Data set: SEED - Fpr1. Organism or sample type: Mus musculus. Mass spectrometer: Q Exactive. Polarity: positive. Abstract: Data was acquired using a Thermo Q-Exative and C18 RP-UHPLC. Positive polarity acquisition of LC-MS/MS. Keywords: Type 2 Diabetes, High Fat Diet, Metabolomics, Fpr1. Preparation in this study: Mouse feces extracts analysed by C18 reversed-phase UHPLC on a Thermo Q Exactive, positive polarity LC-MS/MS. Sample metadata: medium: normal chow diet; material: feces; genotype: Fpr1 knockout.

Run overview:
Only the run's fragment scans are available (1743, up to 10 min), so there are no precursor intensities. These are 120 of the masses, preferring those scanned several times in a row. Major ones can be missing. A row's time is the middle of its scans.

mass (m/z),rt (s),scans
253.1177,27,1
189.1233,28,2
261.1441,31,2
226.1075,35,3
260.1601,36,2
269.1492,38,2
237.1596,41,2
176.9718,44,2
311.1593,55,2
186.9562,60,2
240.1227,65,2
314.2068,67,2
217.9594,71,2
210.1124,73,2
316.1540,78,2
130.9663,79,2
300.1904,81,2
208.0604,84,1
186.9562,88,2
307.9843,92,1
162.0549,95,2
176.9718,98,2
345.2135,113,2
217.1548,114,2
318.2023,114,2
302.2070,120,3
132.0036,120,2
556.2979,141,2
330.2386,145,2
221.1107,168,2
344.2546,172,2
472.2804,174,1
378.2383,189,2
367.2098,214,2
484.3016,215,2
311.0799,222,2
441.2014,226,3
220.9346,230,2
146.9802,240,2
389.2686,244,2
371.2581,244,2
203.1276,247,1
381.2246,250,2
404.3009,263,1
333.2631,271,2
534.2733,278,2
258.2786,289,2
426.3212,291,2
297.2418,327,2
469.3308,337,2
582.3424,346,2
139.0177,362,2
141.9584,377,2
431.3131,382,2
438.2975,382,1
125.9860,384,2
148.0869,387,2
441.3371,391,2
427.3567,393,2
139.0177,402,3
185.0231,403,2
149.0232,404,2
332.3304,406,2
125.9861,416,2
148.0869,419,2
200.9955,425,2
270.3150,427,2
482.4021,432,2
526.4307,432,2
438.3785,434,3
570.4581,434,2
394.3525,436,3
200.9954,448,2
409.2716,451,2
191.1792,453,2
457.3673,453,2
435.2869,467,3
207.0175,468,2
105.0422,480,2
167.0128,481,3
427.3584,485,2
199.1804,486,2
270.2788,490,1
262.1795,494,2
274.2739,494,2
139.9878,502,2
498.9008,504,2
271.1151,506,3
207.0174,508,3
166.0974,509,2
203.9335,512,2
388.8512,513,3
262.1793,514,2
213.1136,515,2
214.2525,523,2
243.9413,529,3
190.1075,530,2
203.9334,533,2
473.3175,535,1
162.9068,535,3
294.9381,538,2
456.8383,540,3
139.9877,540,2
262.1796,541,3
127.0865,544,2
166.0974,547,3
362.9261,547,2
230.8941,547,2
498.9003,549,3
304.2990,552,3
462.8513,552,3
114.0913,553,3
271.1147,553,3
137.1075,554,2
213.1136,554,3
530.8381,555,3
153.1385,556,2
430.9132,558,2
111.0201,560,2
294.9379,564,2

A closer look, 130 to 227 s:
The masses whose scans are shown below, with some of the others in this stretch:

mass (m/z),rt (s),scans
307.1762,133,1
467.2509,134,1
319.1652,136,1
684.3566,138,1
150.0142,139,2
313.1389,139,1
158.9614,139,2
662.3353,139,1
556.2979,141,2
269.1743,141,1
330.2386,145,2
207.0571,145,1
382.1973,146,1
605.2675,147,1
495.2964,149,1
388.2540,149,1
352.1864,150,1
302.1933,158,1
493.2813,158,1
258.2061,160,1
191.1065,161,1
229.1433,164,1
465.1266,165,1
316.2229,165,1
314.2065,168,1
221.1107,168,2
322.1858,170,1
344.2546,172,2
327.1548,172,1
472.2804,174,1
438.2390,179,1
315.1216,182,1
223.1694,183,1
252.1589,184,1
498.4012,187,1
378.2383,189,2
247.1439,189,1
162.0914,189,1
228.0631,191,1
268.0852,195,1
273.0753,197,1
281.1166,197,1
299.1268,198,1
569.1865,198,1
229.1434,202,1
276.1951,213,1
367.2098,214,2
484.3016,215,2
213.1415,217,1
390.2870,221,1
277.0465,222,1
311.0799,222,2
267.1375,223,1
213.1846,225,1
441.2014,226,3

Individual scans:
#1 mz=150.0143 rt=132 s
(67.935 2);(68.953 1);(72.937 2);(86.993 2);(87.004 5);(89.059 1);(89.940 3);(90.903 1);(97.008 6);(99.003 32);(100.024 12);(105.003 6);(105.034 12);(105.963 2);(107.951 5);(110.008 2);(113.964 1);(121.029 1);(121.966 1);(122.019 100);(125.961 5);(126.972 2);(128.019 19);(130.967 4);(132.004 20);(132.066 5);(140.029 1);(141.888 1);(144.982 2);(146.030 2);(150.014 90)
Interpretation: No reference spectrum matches. No formula scored well. Losses from the precursor: H2O to 132.004, CO to 122.019.

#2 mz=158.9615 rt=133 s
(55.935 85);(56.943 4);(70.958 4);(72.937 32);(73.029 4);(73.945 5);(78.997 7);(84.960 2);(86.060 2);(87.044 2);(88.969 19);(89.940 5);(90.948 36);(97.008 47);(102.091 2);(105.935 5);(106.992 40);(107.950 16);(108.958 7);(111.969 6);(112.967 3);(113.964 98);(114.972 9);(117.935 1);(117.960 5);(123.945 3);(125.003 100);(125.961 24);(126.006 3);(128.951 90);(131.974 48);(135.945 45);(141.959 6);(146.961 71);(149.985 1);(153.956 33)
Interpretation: Reads as salt cluster ion.

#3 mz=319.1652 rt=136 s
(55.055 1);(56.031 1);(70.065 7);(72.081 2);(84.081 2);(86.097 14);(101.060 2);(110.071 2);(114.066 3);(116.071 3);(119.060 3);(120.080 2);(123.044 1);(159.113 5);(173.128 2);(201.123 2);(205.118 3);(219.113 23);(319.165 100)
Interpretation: Best ion formula, uncertain: C17H23N2O4+. Another ion of the same compound would help confirm this.
Peaks:
55.055 C4H7+
70.065 C4H8N+
72.081 C4H10N+
84.081 C5H10N+
86.097 C5H12N+
101.060 C5H9O2+
116.071 C5H10NO2+
119.060 C7H7N2+
120.080 C8H10N+
123.044 C7H7O2+
159.113 C7H15N2O2+
173.128 C8H17N2O2+
201.123 C9H17N2O3+
205.118 C8H17N2O4+
219.113 C12H15N2O2+
319.165 precursor

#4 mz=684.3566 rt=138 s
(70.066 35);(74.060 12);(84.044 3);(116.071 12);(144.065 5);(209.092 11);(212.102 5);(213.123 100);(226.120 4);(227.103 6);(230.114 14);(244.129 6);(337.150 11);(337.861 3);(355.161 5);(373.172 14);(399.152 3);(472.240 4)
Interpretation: Likely formula C30H49N7O11 ([M+H]+, ion C30H50N7O11+).
Peaks:
70.066 C4H8N+
74.060 C3H8NO+
116.071 C5H10NO2+
144.065 C6H10NO3+
209.092 C10H13N2O3+
213.123 C10H17N2O3+
230.114 C9H16N3O4+
244.129 C10H18N3O4+
Possible structures for C30H49N7O11 [M+H]+ (probability):
0.20 CC(=O)NC(C(=O)NC(C(=O)NC(CCC(N)=O)C(=O)NC(C(=O)N1CCCC1C(=O)N1CCCC1C(=O)O)C(C)C)C(C)O)C(C)O (in silico)
0.80 not listed

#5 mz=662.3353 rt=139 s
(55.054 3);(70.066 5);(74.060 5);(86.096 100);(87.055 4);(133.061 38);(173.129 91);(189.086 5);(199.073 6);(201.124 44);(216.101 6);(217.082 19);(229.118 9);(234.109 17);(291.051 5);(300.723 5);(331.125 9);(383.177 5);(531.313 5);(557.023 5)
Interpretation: Likely formula C27H47N7O12 ([M+H]+, ion C27H48N7O12+).
Peaks:
70.066 C4H8N+
74.060 C3H8NO+
86.096 C5H12N+
87.055 C3H7N2O+
133.061 C4H9N2O3+
173.129 C8H17N2O2+
189.086 C7H13N2O4+
199.073 C9H7N6+
201.124 C9H17N2O3+
229.118 C10H17N2O4+
234.109 C8H16N3O5+
383.177 C13H27N4O9+

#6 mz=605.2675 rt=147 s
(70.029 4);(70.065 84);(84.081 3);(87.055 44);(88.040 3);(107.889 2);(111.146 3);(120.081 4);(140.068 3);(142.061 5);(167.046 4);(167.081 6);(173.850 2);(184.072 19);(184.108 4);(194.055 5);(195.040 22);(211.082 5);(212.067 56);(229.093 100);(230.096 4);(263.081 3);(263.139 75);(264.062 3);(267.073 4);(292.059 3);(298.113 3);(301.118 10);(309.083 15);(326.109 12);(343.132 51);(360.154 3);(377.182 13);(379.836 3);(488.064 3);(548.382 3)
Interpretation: Likely formula C26H36N8O9 ([M+H]+, ion C26H37N8O9+).
Peaks:
70.029 C3H4NO+
70.065 C4H8N+
87.055 C3H7N2O+
120.081 C8H10N+
142.061 C5H8N3O2+
167.081 C8H11N2O2+
184.072 C7H10N3O3+
194.055 C8H8N3O3+
195.040 C8H7N2O4+
212.067 C8H10N3O4+
229.093 C8H13N4O4+
263.139 C14H19N2O3+
301.118 C16H17N2O4+
326.109 C12H16N5O6+
Possible structures for C26H36N8O9 [M+H]+ (probability):
0.22 NC(=O)CC(N)C(=O)NC(CC(N)=O)C(=O)NC(CC(N)=O)C(=O)N1CCCC1C(=O)NC(Cc1ccccc1)C(=O)O (in silico)
0.78 not listed

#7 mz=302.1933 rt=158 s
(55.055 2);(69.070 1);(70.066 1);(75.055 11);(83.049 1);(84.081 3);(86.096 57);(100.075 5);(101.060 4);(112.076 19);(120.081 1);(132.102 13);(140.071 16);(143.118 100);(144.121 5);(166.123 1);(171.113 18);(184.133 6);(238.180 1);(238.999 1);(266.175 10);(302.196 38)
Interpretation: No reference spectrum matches. No formula scored well. Low-mass fragments fit 143.118 C7H15N2O+, 132.102 C6H14NO2+, 86.096 C5H12N+, 75.055 C2H7N2O+.

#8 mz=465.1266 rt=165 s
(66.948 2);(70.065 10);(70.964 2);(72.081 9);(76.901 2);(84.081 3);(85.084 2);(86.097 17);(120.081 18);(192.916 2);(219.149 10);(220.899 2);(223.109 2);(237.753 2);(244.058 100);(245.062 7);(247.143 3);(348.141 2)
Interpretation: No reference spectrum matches. Candidate ion formulas, none certain: C22H22N2NaO8+ 0.36; C18H26ClN2O10+ 0.09. Low-mass fragments fit 120.081 C8H10N+, 86.097 C5H12N+, 72.081 C4H10N+, 70.065 C4H8N+.

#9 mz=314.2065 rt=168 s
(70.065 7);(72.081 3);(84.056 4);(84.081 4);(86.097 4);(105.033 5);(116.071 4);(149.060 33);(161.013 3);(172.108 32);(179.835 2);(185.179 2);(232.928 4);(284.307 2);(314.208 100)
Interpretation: Best ion formula, uncertain: C15H28N3O4+. A better scan would help confirm this.
Peaks:
70.065 C4H8N+
72.081 C4H10N+
84.056 C3H6N3+
84.081 C5H10N+
86.097 C5H12N+
105.033 C7H5O+
116.071 C5H10NO2+
149.060 C9H9O2+
172.108 C7H14N3O2+
314.208 precursor
Possible structures for C15H27N3O4 [M+H]+ (probability):
0.28 CC(C)=CCCC(C(=O)O)C1CN(CC(O)CCO)C(=N)N1
0.72 not listed

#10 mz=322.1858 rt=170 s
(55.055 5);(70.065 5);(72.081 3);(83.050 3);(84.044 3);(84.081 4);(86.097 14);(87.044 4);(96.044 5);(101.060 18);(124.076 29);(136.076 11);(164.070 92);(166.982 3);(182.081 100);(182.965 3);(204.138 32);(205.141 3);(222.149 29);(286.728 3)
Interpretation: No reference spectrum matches. Candidate ion formulas, none certain: C14H28NO7+ 0.36. Low-mass fragments fit 136.076 C8H10NO+, 101.060 C5H9O2+, 86.097 C5H12N+, 70.065 C4H8N+, 55.055 C4H7+.

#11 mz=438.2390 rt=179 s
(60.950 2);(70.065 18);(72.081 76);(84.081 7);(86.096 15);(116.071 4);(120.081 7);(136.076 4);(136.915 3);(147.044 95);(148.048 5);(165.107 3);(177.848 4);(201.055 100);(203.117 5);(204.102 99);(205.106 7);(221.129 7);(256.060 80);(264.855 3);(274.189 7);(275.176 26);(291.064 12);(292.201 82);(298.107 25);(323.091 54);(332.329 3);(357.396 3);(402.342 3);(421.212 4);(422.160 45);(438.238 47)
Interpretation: [M+H]+ of C25H31N3O4; probably Dicoumaroyl Spermidine, O=C(C=Cc1ccc(O)cc1)NCCCCNCCCNC(=O)C=Cc1ccc(O)cc1 or a near isomer.
Peaks:
70.065 C4H8N+
72.081 C4H10N+
84.081 C5H10N+
86.096 C5H12N+
120.081 C8H10N+
147.044 C9H7O2+
201.055 C12H9O3+
203.117 C12H15N2O+
204.102 C12H14NO2+
221.129 C12H17N2O2+
256.060 C14H10NO4+
275.176 C16H23N2O2+
292.201 C16H26N3O2+
298.107 C17H16NO4+
438.238 precursor
Possible structures for C25H31N3O4 [M+H]+ (probability):
0.41 Dicoumaroyl Spermidine, O=C(C=Cc1ccc(O)cc1)NCCCCNCCCNC(=O)C=Cc1ccc(O)cc1
0.10 O=C1CC(c2ccc(O)cc2)NCCCN(C(=O)C=Cc2ccc(O)cc2)CCCCN1
0.49 not listed

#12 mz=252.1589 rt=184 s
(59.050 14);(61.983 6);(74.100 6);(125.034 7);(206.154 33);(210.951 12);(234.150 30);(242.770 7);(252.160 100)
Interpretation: Likely formula C14H21NO3 ([M+H]+, ion C14H22NO3+).
Peaks:
59.050 C3H7O+
206.154 C13H20NO+ (CH2O2 lost)
234.150 C14H20NO2+ (H2O lost)
252.160 precursor
Possible structures for C14H21NO3 [M+H]+ (probability):
0.10 CC(C)CC(NCCc1ccc(O)cc1)C(=O)O
0.06 8-(5-hydroxy-6-methyl-2-pyridinyl)octanoic acid, Cc1nc(CCCCCCCC(=O)O)ccc1O
0.05 2-[(2-hydroxy-2-phenylethyl)amino]-4-methylpentanoic acid, CC(C)CC(NCC(O)c1ccccc1)C(=O)O
0.79 not listed

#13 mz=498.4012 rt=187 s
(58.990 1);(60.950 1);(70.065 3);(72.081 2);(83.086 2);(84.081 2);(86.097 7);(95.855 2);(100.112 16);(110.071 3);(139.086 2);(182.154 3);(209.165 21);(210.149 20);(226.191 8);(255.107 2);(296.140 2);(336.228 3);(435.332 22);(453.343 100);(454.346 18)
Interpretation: Best ion formula, uncertain: C25H56NO8+. This spectrum alone may not be enough to confirm it.
Peaks:
210.149 C12H20NO2+
435.332 C23H47O7+
453.343 C23H49O8+ (C2H7N lost)
Possible structures for C25H52O8 [M+NH4]+ (probability):
0.35 CCCCCCCCCCCOCCOCCOCCOCCOCCOCCOCCO
0.65 not listed

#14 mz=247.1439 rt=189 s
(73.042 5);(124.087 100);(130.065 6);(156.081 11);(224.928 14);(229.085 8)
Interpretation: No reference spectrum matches. No formula scored well. Losses from the precursor: C3H9NO2 to 156.081. Low-mass fragments fit 156.081 C11H10N+, 130.065 C9H8N+.

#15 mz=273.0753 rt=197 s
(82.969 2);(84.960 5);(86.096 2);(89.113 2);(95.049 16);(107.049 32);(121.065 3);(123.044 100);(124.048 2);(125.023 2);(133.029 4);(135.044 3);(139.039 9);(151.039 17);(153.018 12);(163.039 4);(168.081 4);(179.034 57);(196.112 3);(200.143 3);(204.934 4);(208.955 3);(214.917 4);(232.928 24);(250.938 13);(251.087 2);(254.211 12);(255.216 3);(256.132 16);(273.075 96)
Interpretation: [M+H]+ of C15H12O5; a weak lead is BIDD:ER0071, O=C1c2c(O)cc(O)cc2OCC1c1ccc(O)cc1 or something close to it.
Peaks:
95.049 C6H7O+
107.049 C7H7O+
123.044 C7H7O2+
133.029 C8H5O2+
139.039 C7H7O3+
151.039 C8H7O3+
153.018 C7H5O4+
179.034 C9H7O4+ (C6H6O lost)
273.075 precursor
Possible structures for C15H12O5 [M+H]+ (probability):
0.30 BIDD:ER0071, O=C1c2c(O)cc(O)cc2OCC1c1ccc(O)cc1
0.18 6-Hydroxydihydrodaidzein, O=C1c2cc(O)c(O)cc2OCC1c1ccc(O)cc1
0.05 8-Hydroxydihydrodaidzein, O=C1c2ccc(O)c(O)c2OCC1c1ccc(O)cc1
0.04 7,8-dihydroxy-3-(4-hydroxyphenyl)-3,4-dihydrochromen-2-one, O=C1Oc2c(ccc(O)c2O)CC1c1ccc(O)cc1
0.43 not listed

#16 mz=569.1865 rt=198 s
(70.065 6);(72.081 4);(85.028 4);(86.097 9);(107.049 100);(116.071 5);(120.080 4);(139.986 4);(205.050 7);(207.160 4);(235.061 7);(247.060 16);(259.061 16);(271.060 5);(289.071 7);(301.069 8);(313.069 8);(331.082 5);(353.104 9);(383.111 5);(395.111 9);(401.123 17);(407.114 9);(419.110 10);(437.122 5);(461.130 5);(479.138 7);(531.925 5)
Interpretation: Likely formula C26H32O14 ([M+H]+, ion C26H33O14+).
Peaks:
107.049 C7H7O+
205.050 C11H9O4+
235.061 C12H11O5+
247.060 C13H11O5+
259.061 C14H11O5+
271.060 C15H11O5+
289.071 C15H13O6+
313.069 C17H13O6+
331.082 C17H15O7+
401.123 C21H21O8+
407.114 C23H19O7+
437.122 C24H21O8+
461.130 C19H25O13+
479.138 C19H27O14+ (C7H6 lost)

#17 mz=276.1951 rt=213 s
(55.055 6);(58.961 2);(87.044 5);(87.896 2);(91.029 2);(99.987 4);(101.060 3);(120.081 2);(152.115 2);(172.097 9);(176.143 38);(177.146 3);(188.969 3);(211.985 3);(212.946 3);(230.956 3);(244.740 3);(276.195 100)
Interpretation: Best ion formula, uncertain: C17H26NO2+. A better scan would help confirm this.
Peaks:
55.055 C4H7+
87.044 C4H7O2+
101.060 C5H9O2+
120.081 C8H10N+
176.143 C12H18N+
276.195 precursor

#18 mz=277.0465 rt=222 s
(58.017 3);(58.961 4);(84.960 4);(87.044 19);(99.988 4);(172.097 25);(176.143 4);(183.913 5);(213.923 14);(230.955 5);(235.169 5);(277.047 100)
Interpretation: Best ion formula, uncertain: C15H10NaO4+. Another ion of the same compound would help confirm this.

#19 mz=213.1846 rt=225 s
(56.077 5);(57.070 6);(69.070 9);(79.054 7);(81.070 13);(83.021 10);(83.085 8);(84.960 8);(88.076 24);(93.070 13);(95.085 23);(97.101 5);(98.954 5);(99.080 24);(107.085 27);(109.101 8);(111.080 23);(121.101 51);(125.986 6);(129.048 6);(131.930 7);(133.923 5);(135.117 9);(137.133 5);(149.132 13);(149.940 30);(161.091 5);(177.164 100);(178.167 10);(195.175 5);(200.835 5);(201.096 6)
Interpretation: Best ion formula, uncertain: C13H25O2+. This spectrum alone may not be enough to confirm it.
Peaks:
57.070 C4H9+
69.070 C5H9+
79.054 C6H7+
81.070 C6H9+
83.085 C6H11+
93.070 C7H9+
95.085 C7H11+
97.101 C7H13+
99.080 C6H11O+
107.085 C8H11+
109.101 C8H13+
111.080 C7H11O+
135.117 C10H15+
137.133 C10H17+ (C3H8O2 lost)
149.132 C11H17+
177.164 C13H21+ (2 H2O lost)
195.175 C13H23O+ (H2O lost)

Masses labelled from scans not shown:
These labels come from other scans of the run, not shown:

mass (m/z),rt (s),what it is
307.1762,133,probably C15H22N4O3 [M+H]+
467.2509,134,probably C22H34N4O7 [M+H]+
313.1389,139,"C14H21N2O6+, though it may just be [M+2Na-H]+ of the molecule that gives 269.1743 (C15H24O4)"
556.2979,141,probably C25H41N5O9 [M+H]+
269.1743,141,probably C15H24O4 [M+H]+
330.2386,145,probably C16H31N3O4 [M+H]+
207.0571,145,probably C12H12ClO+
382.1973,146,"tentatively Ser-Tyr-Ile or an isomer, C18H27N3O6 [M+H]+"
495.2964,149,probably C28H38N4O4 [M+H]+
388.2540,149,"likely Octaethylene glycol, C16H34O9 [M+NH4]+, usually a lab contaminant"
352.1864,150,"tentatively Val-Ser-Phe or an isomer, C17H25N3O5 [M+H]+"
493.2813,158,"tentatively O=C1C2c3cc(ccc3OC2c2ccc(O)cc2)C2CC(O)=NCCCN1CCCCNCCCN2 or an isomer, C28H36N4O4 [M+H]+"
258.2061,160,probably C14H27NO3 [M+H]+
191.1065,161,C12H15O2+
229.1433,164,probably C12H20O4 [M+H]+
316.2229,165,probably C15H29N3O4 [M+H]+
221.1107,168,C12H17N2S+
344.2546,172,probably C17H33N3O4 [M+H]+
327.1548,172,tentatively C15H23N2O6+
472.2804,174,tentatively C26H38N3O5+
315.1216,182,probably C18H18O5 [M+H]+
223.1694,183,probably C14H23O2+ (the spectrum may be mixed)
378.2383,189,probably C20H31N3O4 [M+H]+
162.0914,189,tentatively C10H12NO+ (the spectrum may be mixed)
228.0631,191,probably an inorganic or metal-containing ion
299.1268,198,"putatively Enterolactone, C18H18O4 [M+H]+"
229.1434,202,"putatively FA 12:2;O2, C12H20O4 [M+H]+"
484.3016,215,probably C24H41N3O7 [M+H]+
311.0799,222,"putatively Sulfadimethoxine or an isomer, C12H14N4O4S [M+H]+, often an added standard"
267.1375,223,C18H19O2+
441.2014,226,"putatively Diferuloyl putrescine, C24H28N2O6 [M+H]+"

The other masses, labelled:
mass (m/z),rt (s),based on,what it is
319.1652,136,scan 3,tentatively C17H23N2O4+
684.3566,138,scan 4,probably C30H49N7O11 [M+H]+
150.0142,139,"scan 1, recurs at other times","unknown (perhaps background, or a peak's tail)"
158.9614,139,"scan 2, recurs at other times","probably a salt cluster ion (perhaps background, or a peak's tail)"
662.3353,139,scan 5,probably C27H47N7O12 [M+H]+
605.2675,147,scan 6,probably C26H36N8O9 [M+H]+
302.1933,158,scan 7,unknown
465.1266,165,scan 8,unknown
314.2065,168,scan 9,tentatively C15H28N3O4+
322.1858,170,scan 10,unknown
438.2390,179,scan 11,"likely Dicoumaroyl Spermidine or an isomer, C25H31N3O4 [M+H]+"
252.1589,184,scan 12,probably C14H21NO3 [M+H]+
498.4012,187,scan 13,tentatively C25H56NO8+
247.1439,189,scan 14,unknown
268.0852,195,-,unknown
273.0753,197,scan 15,"tentatively BIDD:ER0071 or an isomer, C15H12O5 [M+H]+"
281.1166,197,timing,probably [M+H-H2O]+ of the molecule that gives 299.1268 (putatively Enterolactone)
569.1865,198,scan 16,probably C26H32O14 [M+H]+
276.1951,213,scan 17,tentatively C17H26NO2+
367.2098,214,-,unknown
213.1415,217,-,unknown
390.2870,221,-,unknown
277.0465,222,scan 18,tentatively C15H10NaO4+
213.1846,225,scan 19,tentatively C13H25O2+

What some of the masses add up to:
- At 198 s, 2 masses probably come from one molecule, putatively Enterolactone (C18H18O4): 299.1268 [M+H]+ and 281.1166 [M+H-H2O]+.